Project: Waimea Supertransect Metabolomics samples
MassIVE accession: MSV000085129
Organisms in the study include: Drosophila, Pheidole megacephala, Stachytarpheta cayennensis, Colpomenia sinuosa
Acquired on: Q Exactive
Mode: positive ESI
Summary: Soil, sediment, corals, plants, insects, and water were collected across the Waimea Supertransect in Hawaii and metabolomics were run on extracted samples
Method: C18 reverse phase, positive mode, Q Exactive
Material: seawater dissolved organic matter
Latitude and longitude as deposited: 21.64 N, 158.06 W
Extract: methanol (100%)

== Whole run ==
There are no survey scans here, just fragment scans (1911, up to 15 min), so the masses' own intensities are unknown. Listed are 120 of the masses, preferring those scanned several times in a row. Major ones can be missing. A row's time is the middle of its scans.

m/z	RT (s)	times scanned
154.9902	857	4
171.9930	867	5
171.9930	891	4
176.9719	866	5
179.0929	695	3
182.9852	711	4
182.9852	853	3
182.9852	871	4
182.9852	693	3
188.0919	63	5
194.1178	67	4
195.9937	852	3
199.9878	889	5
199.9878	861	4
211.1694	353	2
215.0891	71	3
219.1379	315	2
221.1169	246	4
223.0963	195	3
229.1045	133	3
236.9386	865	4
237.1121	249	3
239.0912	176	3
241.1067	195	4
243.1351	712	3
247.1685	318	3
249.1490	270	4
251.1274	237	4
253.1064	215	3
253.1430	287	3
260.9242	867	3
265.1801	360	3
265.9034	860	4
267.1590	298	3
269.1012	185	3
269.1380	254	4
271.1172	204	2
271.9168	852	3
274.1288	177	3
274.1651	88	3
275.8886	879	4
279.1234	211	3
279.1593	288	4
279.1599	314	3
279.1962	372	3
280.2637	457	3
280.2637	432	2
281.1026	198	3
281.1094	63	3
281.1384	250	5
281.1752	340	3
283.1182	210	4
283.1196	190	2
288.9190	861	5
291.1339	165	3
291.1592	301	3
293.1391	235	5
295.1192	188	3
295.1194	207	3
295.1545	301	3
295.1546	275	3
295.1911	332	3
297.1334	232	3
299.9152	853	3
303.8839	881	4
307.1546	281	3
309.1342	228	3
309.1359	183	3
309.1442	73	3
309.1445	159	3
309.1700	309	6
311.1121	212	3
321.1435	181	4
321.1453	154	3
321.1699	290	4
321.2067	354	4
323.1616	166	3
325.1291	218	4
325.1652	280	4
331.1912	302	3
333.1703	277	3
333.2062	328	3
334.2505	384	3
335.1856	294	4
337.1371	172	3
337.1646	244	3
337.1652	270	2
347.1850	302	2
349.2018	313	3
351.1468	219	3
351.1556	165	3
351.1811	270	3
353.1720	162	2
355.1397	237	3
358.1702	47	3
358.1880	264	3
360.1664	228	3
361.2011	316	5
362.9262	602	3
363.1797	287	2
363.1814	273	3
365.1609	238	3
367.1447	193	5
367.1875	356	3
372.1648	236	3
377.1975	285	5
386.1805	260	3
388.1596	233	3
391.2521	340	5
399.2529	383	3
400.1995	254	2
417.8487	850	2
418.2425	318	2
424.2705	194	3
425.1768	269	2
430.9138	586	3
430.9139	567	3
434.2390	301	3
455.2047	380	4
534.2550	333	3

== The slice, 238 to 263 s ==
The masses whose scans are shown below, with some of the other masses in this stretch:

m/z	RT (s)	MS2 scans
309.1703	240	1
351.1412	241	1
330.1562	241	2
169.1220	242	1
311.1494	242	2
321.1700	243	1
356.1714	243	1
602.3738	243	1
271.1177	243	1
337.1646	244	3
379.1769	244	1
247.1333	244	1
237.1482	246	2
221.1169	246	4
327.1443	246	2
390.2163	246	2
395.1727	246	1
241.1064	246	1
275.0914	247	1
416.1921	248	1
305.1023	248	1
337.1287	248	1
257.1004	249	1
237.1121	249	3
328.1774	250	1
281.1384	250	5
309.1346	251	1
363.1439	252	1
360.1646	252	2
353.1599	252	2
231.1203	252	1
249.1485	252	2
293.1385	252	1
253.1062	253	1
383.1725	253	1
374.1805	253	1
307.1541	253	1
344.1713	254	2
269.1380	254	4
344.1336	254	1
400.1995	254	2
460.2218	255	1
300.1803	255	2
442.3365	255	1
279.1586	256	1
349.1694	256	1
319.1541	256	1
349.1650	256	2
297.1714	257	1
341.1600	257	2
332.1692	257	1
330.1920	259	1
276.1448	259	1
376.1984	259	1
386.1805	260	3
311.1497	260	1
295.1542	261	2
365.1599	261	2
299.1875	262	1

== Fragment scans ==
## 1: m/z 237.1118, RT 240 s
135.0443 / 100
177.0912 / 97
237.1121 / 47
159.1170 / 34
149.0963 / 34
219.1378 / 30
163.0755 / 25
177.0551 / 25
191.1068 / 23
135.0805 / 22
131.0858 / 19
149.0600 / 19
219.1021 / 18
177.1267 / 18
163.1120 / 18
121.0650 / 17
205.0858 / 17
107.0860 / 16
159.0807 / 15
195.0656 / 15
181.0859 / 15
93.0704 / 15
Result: The ion is C13H17O4+. Estimated probability 1.00.
Peak assignments: 93.0704 C7H9+ | 107.0860 C8H11+ | 121.0650 C8H9O+ | 131.0858 C10H11+ | 135.0443 C8H7O2+ | 135.0805 C9H11O+ | 149.0600 C9H9O2+ | 149.0963 C10H13O+ | 159.0807 C11H11O+ | 159.1170 C12H15+ | 163.0755 C10H11O2+ | 163.1120 C11H15O+ | 177.0551 C10H9O3+ | 177.0912 C11H13O2+ | 181.0859 C10H13O3+ | 191.1068 C12H15O2+ | 195.0656 C10H11O4+ | 205.0858 C12H13O3+ | 219.1021 C13H15O3+ | 237.1121 precursor

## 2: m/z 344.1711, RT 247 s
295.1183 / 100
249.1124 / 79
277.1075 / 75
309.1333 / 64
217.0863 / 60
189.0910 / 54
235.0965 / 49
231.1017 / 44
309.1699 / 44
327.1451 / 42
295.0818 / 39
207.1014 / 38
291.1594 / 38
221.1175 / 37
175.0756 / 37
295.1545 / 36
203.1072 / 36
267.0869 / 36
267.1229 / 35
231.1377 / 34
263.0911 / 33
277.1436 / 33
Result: Reads as calcium adduct ion (CaC13H31NO5Na+). Estimated probability 0.66.

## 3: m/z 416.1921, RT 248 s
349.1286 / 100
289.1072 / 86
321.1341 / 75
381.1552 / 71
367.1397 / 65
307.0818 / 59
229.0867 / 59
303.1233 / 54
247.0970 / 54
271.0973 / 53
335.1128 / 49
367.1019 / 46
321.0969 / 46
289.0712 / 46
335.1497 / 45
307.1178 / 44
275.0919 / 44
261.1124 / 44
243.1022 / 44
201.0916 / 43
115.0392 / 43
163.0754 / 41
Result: C19H30NO9+; most likely C19H26O9 as [M+NH4]+. No structure assigned. Estimated probability 0.91.
Peak assignments: 115.0392 C5H7O3+ | 163.0754 C10H11O2+ | 201.0916 C13H13O2+ | 271.0973 C16H15O4+ | 289.1072 C16H17O5+ | 303.1233 C17H19O5+ | 307.1178 C16H19O6+ | 321.0969 C16H17O7+ | 321.1341 C17H21O6+ | 335.1128 C17H19O7+ | 335.1497 C18H23O6+ | 349.1286 C18H21O7+ | 367.1397 C18H23O8+ | 381.1552 C19H25O8+

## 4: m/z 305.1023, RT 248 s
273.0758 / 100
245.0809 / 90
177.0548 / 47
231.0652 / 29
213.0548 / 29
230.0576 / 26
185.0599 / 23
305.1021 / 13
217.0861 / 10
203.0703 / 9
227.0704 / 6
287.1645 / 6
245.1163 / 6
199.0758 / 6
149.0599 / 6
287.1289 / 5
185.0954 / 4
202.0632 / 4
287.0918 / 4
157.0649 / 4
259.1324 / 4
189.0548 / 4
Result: The ion is C16H17O6+. Estimated probability 0.93.
Peak assignments: 149.0599 C9H9O2+ | 177.0548 C10H9O3+ | 185.0599 C12H9O2+ | 199.0758 C13H11O2+ | 203.0703 C12H11O3+ | 213.0548 C13H9O3+ | 217.0861 C13H13O3+ | 227.0704 C14H11O3+ | 230.0576 C13H10O4+• | 231.0652 C13H11O4+ | 245.0809 C14H13O4+ | 273.0758 C15H13O5+ | 287.0918 C16H15O5+ | 305.1021 precursor

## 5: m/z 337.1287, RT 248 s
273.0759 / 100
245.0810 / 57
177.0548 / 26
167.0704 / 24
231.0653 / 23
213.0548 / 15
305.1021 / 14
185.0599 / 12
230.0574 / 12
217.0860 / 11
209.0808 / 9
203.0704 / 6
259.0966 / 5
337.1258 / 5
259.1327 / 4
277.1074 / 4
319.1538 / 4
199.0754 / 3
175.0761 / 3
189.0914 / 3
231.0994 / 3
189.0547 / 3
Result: C17H21O7+; most likely C17H20O7 as [M+H]+. No structure assigned. Estimated probability 0.78.
Peak assignments: 167.0704 C9H11O3+ | 177.0548 C10H9O3+ | 185.0599 C12H9O2+ | 203.0704 C12H11O3+ | 209.0808 C11H13O4+ | 217.0860 C13H13O3+ | 230.0574 C13H10O4+• | 231.0653 C13H11O4+ | 245.0810 C14H13O4+ | 259.0966 C15H15O4+ | 259.1327 C16H19O3+ | 273.0759 C15H13O5+ | 305.1021 C16H17O6+ | 337.1258 precursor

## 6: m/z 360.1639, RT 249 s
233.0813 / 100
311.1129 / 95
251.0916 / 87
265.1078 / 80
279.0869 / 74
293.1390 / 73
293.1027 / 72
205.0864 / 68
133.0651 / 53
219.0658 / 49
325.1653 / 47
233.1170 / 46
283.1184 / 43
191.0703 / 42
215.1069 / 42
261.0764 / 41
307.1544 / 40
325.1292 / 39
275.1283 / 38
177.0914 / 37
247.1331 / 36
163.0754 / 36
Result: C16H26NO8+; most likely C16H22O8 as [M+NH4]+. No structure assigned. Estimated probability 0.96.
Peak assignments: 133.0651 C9H9O+ | 163.0754 C10H11O2+ | 177.0914 C11H13O2+ | 191.0703 C11H11O3+ | 215.1069 C14H15O2+ | 233.0813 C13H13O4+ | 247.1331 C15H19O3+ | 251.0916 C13H15O5+ | 261.0764 C14H13O5+ | 265.1078 C14H17O5+ | 279.0869 C14H15O6+ | 283.1184 C14H19O6+ | 293.1027 C15H17O6+ | 311.1129 C15H19O7+ | 325.1292 C16H21O7+

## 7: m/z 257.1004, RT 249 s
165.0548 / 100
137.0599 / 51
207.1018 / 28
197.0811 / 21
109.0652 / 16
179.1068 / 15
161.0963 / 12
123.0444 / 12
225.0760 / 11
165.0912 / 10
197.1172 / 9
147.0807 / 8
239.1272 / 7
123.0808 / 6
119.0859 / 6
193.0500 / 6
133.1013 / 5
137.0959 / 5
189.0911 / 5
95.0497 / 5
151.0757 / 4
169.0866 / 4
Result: C12H17O6+; most likely C12H16O6 as [M+H]+. No structure assigned. Estimated probability 0.95.
Peak assignments: 95.0497 C6H7O+ | 109.0652 C7H9O+ | 119.0859 C9H11+ | 123.0444 C7H7O2+ | 123.0808 C8H11O+ | 133.1013 C10H13+ | 137.0599 C8H9O2+ | 137.0959 C9H13O+ | 147.0807 C10H11O+ | 151.0757 C9H11O2+ | 161.0963 C11H13O+ | 165.0548 C9H9O3+ | 165.0912 C10H13O2+ | 169.0866 C9H13O3+ | 179.1068 C11H15O2+ | 193.0500 C10H9O4+ | 197.0811 C10H13O4+ | 225.0760 C11H13O5+

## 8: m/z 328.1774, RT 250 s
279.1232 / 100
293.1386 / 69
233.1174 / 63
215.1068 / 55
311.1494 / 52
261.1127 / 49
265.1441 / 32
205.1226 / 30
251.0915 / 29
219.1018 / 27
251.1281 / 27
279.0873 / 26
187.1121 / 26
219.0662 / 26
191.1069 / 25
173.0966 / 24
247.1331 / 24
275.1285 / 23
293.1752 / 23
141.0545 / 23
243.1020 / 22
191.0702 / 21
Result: C16H26NO6+; most likely C16H22O6 as [M+NH4]+. No structure assigned. Estimated probability 0.98.
Peak assignments: 141.0545 C7H9O3+ | 173.0966 C12H13O+ | 187.1121 C13H15O+ | 191.1069 C12H15O2+ | 205.1226 C13H17O2+ | 215.1068 C14H15O2+ | 219.1018 C13H15O3+ | 233.1174 C14H17O3+ | 243.1020 C15H15O3+ | 247.1331 C15H19O3+ | 251.0915 C13H15O5+ | 251.1281 C14H19O4+ | 261.1127 C15H17O4+ | 265.1441 C15H21O4+ | 275.1285 C16H19O4+ | 279.1232 C15H19O5+ | 293.1386 C16H21O5+ | 311.1494 C16H23O6+

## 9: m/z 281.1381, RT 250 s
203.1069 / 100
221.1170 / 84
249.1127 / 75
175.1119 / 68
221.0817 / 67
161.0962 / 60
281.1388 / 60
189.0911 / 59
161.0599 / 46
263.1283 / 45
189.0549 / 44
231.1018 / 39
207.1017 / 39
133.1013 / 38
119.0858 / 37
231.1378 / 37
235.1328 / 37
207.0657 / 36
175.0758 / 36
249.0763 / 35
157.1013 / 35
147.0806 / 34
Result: The ion is C15H21O5+. Estimated probability 1.00.
Peak assignments: 119.0858 C9H11+ | 133.1013 C10H13+ | 147.0806 C10H11O+ | 157.1013 C12H13+ | 161.0599 C10H9O2+ | 161.0962 C11H13O+ | 175.0758 C11H11O2+ | 175.1119 C12H15O+ | 189.0911 C12H13O2+ | 203.1069 C13H15O2+ | 207.0657 C11H11O4+ | 207.1017 C12H15O3+ | 221.0817 C12H13O4+ | 231.1018 C14H15O3+ | 235.1328 C14H19O3+ | 249.1127 C14H17O4+ | 263.1283 C15H19O4+ | 281.1388 precursor

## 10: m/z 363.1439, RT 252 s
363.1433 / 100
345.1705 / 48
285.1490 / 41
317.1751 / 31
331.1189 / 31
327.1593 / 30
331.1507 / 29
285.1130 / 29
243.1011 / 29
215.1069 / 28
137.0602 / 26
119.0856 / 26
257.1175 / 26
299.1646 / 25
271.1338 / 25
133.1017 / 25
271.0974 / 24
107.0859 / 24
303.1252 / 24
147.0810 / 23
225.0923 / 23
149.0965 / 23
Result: C19H23O7+; most likely C19H22O7 as [M+H]+. No structure assigned. Estimated probability 0.80.
Peak assignments: 107.0859 C8H11+ | 119.0856 C9H11+ | 133.1017 C10H13+ | 137.0602 C8H9O2+ | 147.0810 C10H11O+ | 149.0965 C10H13O+ | 215.1069 C14H15O2+ | 225.0923 C15H13O2+ | 257.1175 C16H17O3+ | 271.0974 C16H15O4+ | 271.1338 C17H19O3+ | 285.1130 C17H17O4+ | 285.1490 C18H21O3+ | 303.1252 C17H19O5+ | 331.1189 C18H19O6+ | 363.1433 precursor

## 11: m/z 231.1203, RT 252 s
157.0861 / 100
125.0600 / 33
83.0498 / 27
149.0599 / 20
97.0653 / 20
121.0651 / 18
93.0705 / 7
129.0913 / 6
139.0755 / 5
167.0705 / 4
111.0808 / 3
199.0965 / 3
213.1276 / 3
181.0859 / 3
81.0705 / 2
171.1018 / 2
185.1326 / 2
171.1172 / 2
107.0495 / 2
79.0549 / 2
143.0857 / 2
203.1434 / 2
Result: Fragments with one fitting formula: 93.0705 C7H9+. Formula candidates: C9H20NaO5+ 0.14.

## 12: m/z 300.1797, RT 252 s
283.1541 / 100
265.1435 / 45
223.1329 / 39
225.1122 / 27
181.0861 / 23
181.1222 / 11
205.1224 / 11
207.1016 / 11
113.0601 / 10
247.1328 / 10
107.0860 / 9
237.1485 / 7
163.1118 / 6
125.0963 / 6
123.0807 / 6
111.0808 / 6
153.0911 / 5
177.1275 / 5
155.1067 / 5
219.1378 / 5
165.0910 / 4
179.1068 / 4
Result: C15H26NO5+; most likely C15H22O5 as [M+NH4]+. No structure assigned. Estimated probability 0.99.
Peak assignments: 107.0860 C8H11+ | 111.0808 C7H11O+ | 113.0601 C6H9O2+ | 123.0807 C8H11O+ | 125.0963 C8H13O+ | 153.0911 C9H13O2+ | 155.1067 C9H15O2+ | 163.1118 C11H15O+ | 165.0910 C10H13O2+ | 177.1275 C12H17O+ | 179.1068 C11H15O2+ | 181.0861 C10H13O3+ | 181.1222 C11H17O2+ | 205.1224 C13H17O2+ | 207.1016 C12H15O3+ | 219.1378 C14H19O2+ | 223.1329 C13H19O3+ | 225.1122 C12H17O4+ | 237.1485 C14H21O3+ | 247.1328 C15H19O3+ | 265.1435 C15H21O4+ | 283.1541 C15H23O5+

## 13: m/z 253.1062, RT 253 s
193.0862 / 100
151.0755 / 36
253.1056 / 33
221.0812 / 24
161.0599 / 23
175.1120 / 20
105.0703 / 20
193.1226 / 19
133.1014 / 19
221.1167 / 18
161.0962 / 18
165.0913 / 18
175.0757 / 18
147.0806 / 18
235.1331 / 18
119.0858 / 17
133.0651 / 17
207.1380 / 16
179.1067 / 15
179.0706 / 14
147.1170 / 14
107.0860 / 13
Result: C13H17O5+; most likely C13H16O5 as [M+H]+. No structure assigned. Estimated probability 0.80.
Peak assignments: 105.0703 C8H9+ | 107.0860 C8H11+ | 119.0858 C9H11+ | 133.0651 C9H9O+ | 133.1014 C10H13+ | 147.0806 C10H11O+ | 147.1170 C11H15+ | 151.0755 C9H11O2+ | 161.0599 C10H9O2+ | 161.0962 C11H13O+ | 165.0913 C10H13O2+ | 175.0757 C11H11O2+ | 175.1120 C12H15O+ | 179.0706 C10H11O3+ | 179.1067 C11H15O2+ | 193.0862 C11H13O3+ | 221.0812 C12H13O4+ | 253.1056 precursor

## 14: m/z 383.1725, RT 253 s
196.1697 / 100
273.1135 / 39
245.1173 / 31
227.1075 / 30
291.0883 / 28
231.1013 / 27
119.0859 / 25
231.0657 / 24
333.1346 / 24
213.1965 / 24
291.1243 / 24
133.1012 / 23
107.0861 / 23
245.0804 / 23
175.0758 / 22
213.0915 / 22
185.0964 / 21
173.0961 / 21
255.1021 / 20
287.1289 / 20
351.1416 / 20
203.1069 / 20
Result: Fragments with one fitting formula: 133.1012 C10H13+, 119.0859 C9H11+, 107.0861 C8H11+.

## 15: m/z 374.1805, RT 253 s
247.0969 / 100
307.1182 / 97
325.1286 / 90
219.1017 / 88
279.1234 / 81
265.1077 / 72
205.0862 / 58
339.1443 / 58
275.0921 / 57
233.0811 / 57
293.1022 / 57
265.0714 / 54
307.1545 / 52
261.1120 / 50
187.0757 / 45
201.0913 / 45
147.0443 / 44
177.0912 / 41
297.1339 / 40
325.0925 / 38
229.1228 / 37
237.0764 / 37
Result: C17H28NO8+; most likely C17H24O8 as [M+NH4]+. No structure assigned. Estimated probability 0.98.
Peak assignments: 147.0443 C9H7O2+ | 177.0912 C11H13O2+ | 187.0757 C12H11O2+ | 201.0913 C13H13O2+ | 205.0862 C12H13O3+ | 229.1228 C15H17O2+ | 247.0969 C14H15O4+ | 261.1120 C15H17O4+ | 265.1077 C14H17O5+ | 275.0921 C15H15O5+ | 279.1234 C15H19O5+ | 293.1022 C15H17O6+ | 297.1339 C15H21O6+ | 307.1182 C16H19O6+ | 325.1286 C16H21O7+ | 339.1443 C17H23O7+

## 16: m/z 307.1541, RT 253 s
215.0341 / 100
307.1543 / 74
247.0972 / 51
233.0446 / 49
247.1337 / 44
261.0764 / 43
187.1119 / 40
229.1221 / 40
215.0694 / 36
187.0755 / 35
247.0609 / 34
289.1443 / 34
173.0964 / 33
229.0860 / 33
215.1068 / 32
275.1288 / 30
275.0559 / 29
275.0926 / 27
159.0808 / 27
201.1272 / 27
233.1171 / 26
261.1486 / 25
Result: The ion is C17H23O5+. Estimated probability 0.99.
Peak assignments: 159.0808 C11H11O+ | 173.0964 C12H13O+ | 187.0755 C12H11O2+ | 187.1119 C13H15O+ | 215.1068 C14H15O2+ | 229.0860 C14H13O3+ | 229.1221 C15H17O2+ | 233.1171 C14H17O3+ | 247.0972 C14H15O4+ | 247.1337 C15H19O3+ | 261.1486 C16H21O3+ | 275.1288 C16H19O4+ | 289.1443 C17H21O4+ | 307.1543 precursor

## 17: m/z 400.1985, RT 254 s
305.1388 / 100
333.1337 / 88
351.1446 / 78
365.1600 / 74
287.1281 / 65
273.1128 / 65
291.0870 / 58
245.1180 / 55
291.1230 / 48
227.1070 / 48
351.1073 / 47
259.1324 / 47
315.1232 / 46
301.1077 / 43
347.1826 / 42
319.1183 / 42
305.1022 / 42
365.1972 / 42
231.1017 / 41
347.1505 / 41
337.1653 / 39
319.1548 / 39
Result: C19H30NO8+; most likely C19H26O8 as [M+NH4]+. No structure assigned. Estimated probability 0.94.
Peak assignments: 273.1128 C16H17O4+ | 287.1281 C17H19O4+ | 291.1230 C16H19O5+ | 301.1077 C17H17O5+ | 305.1022 C16H17O6+ | 305.1388 C17H21O5+ | 315.1232 C18H19O5+ | 319.1183 C17H19O6+ | 319.1548 C18H23O5+ | 333.1337 C18H21O6+ | 337.1653 C18H25O6+ | 347.1505 C19H23O6+ | 351.1446 C18H23O7+ | 365.1600 C19H25O7+

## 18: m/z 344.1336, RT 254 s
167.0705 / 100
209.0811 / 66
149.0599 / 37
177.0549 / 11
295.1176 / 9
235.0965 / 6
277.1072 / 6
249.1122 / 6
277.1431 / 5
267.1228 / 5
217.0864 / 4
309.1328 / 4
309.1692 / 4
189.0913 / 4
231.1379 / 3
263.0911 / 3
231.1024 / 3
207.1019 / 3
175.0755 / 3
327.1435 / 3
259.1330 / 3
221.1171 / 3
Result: C15H22NO8+; most likely C15H18O8 as [M+NH4]+. No structure assigned. Estimated probability 0.94.
Peak assignments: 149.0599 C9H9O2+ | 167.0705 C9H11O3+ | 177.0549 C10H9O3+ | 209.0811 C11H13O4+ | 217.0864 C13H13O3+ | 235.0965 C13H15O4+ | 249.1122 C14H17O4+ | 267.1228 C14H19O5+

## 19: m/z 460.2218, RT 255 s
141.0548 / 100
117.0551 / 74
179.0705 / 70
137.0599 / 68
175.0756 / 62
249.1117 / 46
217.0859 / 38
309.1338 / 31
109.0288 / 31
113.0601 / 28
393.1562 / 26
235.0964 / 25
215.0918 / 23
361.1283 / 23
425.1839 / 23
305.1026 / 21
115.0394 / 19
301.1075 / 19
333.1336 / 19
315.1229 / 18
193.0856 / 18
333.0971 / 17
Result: Fragments with one fitting formula: 117.0551 C5H9O3+, 115.0394 C5H7O3+, 113.0601 C6H9O2+, 109.0288 C6H5O2+.

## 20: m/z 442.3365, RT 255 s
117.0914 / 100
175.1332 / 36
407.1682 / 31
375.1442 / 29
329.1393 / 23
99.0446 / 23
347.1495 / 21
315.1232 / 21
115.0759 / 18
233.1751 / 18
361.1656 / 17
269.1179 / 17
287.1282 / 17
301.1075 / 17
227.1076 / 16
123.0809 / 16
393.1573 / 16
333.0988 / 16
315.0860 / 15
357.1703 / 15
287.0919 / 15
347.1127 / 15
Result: Tentatively PPG (7), CC(O)COC(C)COC(C)COC(C)COC(C)COC(C)COC(C)CO or a related isomer (C21H44O8, [M+NH4]+). Much of the strong signal is not assigned to this ion.

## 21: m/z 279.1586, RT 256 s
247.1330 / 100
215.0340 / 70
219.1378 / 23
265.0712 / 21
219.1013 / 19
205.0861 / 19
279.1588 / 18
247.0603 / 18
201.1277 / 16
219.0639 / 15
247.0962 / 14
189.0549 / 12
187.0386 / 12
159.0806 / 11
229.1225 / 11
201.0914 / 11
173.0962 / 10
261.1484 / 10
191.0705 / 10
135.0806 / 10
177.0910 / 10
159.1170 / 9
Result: Ion formula probably C16H23O4+. Estimated probability 0.67.
Peak assignments: 135.0806 C9H11O+ | 159.0806 C11H11O+ | 159.1170 C12H15+ | 173.0962 C12H13O+ | 177.0910 C11H13O2+ | 191.0705 C11H11O3+ | 201.0914 C13H13O2+ | 201.1277 C14H17O+ | 205.0861 C12H13O3+ | 219.1378 C14H19O2+ | 229.1225 C15H17O2+ | 247.1330 C15H19O3+ | 261.1484 C16H21O3+ | 279.1588 precursor

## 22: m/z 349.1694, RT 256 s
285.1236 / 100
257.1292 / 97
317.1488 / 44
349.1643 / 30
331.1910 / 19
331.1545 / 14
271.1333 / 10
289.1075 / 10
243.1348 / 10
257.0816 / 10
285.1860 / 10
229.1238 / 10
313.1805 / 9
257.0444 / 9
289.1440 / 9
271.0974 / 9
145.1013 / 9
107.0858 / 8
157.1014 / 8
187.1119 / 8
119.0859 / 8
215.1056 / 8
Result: Fragments with one fitting formula: 157.1014 C12H13+, 145.1013 C11H13+, 119.0859 C9H11+, 107.0858 C8H11+.

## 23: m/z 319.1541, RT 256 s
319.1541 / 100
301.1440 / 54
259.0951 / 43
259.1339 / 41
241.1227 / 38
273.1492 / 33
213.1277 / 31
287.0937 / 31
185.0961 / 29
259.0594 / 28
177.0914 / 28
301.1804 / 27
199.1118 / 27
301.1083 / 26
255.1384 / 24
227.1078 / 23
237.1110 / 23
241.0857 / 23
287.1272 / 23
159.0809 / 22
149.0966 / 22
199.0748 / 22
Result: The ion is C18H23O5+. A better scan would help confirm this. Estimated probability 0.93.
Peak assignments: 149.0966 C10H13O+ | 159.0809 C11H11O+ | 177.0914 C11H13O2+ | 185.0961 C13H13O+ | 199.1118 C14H15O+ | 213.1277 C15H17O+ | 227.1078 C15H15O2+ | 241.1227 C16H17O2+ | 255.1384 C17H19O2+ | 259.1339 C16H19O3+ | 273.1492 C17H21O3+ | 301.1440 C18H21O4+ | 319.1541 precursor

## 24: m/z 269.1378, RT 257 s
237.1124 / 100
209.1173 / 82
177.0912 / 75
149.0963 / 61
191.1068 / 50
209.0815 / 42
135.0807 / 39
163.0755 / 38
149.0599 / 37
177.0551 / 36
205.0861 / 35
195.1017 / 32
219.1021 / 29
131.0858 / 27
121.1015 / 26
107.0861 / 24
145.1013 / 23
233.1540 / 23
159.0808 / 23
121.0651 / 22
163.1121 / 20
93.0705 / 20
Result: The ion is C14H21O5+. Estimated probability 1.00.
Peak assignments: 93.0705 C7H9+ | 107.0861 C8H11+ | 121.0651 C8H9O+ | 121.1015 C9H13+ | 131.0858 C10H11+ | 135.0807 C9H11O+ | 145.1013 C11H13+ | 149.0599 C9H9O2+ | 149.0963 C10H13O+ | 159.0808 C11H11O+ | 163.0755 C10H11O2+ | 163.1121 C11H15O+ | 177.0912 C11H13O2+ | 191.1068 C12H15O2+ | 195.1017 C11H15O3+ | 205.0861 C12H13O3+ | 209.0815 C11H13O4+ | 209.1173 C12H17O3+ | 219.1021 C13H15O3+ | 237.1124 C13H17O4+

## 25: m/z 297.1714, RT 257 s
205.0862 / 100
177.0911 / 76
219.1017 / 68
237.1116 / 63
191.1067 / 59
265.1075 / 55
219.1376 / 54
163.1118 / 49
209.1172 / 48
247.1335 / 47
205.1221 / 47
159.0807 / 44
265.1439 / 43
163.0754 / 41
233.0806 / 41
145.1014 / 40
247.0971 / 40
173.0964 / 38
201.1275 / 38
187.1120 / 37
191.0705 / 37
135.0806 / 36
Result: The ion is C16H25O5+. Estimated probability 1.00.
Peak assignments: 135.0806 C9H11O+ | 145.1014 C11H13+ | 159.0807 C11H11O+ | 163.0754 C10H11O2+ | 163.1118 C11H15O+ | 177.0911 C11H13O2+ | 187.1120 C13H15O+ | 191.1067 C12H15O2+ | 201.1275 C14H17O+ | 205.1221 C13H17O2+ | 209.1172 C12H17O3+ | 219.1017 C13H15O3+ | 247.1335 C15H19O3+ | 265.1439 C15H21O4+

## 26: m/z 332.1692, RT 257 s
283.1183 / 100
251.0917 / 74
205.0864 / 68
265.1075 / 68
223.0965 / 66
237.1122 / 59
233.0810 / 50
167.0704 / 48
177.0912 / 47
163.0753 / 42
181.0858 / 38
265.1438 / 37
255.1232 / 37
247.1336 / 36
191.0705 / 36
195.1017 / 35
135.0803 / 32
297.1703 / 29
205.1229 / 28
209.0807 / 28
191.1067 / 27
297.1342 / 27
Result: C15H26NO7+; most likely C15H22O7 as [M+NH4]+. No structure assigned. Estimated probability 0.94.
Peak assignments: 135.0803 C9H11O+ | 163.0753 C10H11O2+ | 167.0704 C9H11O3+ | 177.0912 C11H13O2+ | 181.0858 C10H13O3+ | 191.1067 C12H15O2+ | 195.1017 C11H15O3+ | 205.0864 C12H13O3+ | 205.1229 C13H17O2+ | 223.0965 C12H15O4+ | 233.0810 C13H13O4+ | 237.1122 C13H17O4+ | 251.0917 C13H15O5+ | 255.1232 C13H19O5+ | 265.1075 C14H17O5+ | 283.1183 C14H19O6+ | 297.1342 C15H21O6+

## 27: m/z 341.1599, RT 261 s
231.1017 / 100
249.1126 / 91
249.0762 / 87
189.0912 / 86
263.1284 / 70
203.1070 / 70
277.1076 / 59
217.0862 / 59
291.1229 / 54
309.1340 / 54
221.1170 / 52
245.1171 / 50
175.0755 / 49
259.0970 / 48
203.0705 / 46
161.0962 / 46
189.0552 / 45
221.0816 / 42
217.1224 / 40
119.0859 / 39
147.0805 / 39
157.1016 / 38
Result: C17H25O7+; most likely C17H24O7 as [M+H]+. No structure assigned. Estimated probability 0.94.
Peak assignments: 119.0859 C9H11+ | 147.0805 C10H11O+ | 157.1016 C12H13+ | 161.0962 C11H13O+ | 175.0755 C11H11O2+ | 189.0912 C12H13O2+ | 203.1070 C13H15O2+ | 217.1224 C14H17O2+ | 221.0816 C12H13O4+ | 221.1170 C13H17O3+ | 231.1017 C14H15O3+ | 245.1171 C15H17O3+ | 249.1126 C14H17O4+ | 259.0970 C15H15O4+ | 263.1284 C15H19O4+ | 277.1076 C15H17O5+ | 291.1229 C16H19O5+ | 309.1340 C16H21O6+

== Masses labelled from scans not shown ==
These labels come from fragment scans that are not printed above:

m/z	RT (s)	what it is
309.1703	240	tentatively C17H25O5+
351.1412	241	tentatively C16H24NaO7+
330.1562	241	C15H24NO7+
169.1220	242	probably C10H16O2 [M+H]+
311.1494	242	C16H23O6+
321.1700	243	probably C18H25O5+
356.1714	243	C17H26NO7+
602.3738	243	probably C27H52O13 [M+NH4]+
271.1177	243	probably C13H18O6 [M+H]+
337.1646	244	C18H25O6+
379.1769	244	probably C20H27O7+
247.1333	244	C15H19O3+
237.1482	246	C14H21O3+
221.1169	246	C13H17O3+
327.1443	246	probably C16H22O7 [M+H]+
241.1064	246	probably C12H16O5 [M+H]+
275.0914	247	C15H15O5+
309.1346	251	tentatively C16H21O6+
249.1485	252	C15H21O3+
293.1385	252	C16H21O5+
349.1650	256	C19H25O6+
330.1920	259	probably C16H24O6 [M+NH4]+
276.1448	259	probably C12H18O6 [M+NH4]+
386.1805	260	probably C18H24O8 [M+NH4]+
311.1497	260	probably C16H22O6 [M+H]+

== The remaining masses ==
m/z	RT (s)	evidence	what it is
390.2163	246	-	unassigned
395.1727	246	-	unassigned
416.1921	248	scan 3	probably C19H26O9 [M+NH4]+
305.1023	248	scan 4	C16H17O6+
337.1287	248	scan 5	probably C17H20O7 [M+H]+
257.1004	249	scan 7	probably C12H16O6 [M+H]+
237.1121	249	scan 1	C13H17O4+
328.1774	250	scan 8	probably C16H22O6 [M+NH4]+
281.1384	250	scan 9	C15H21O5+
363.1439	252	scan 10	probably C19H22O7 [M+H]+
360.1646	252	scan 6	probably C16H22O8 [M+NH4]+
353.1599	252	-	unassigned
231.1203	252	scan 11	unassigned
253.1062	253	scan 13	probably C13H16O5 [M+H]+
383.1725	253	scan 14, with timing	probably [M+H]+ of the molecule that gives 400.1995 (C19H26O8)
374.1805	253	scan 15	probably C17H24O8 [M+NH4]+
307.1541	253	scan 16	C17H23O5+
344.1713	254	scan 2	probably a calcium adduct ion
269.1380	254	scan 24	C14H21O5+
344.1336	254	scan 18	probably C15H18O8 [M+NH4]+
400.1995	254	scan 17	probably C19H26O8 [M+NH4]+
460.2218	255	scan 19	unassigned
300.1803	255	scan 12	probably C15H22O5 [M+NH4]+
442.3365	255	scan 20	tentatively PPG (7) or an isomer, C21H44O8 [M+NH4]+ (the spectrum may be mixed), usually a lab contaminant
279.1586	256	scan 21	tentatively C16H23O4+
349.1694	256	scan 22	unassigned
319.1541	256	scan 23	probably C18H23O5+
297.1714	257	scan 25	C16H25O5+
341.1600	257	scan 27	probably C17H24O7 [M+H]+
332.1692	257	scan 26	probably C15H22O7 [M+NH4]+
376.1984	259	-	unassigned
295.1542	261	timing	probably [M+H-H2O]+ of the molecule that gives 330.1920 (C16H24O6)
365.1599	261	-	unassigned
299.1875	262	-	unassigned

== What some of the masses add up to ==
- At 254 s, 2 masses probably come from one molecule, C19H26O8: 400.1995 [M+NH4]+ and 383.1725 [M+H]+.
- At 259 s, 2 masses probably come from one molecule, C16H24O6: 330.1920 [M+NH4]+ and 295.1542 [M+H-H2O]+.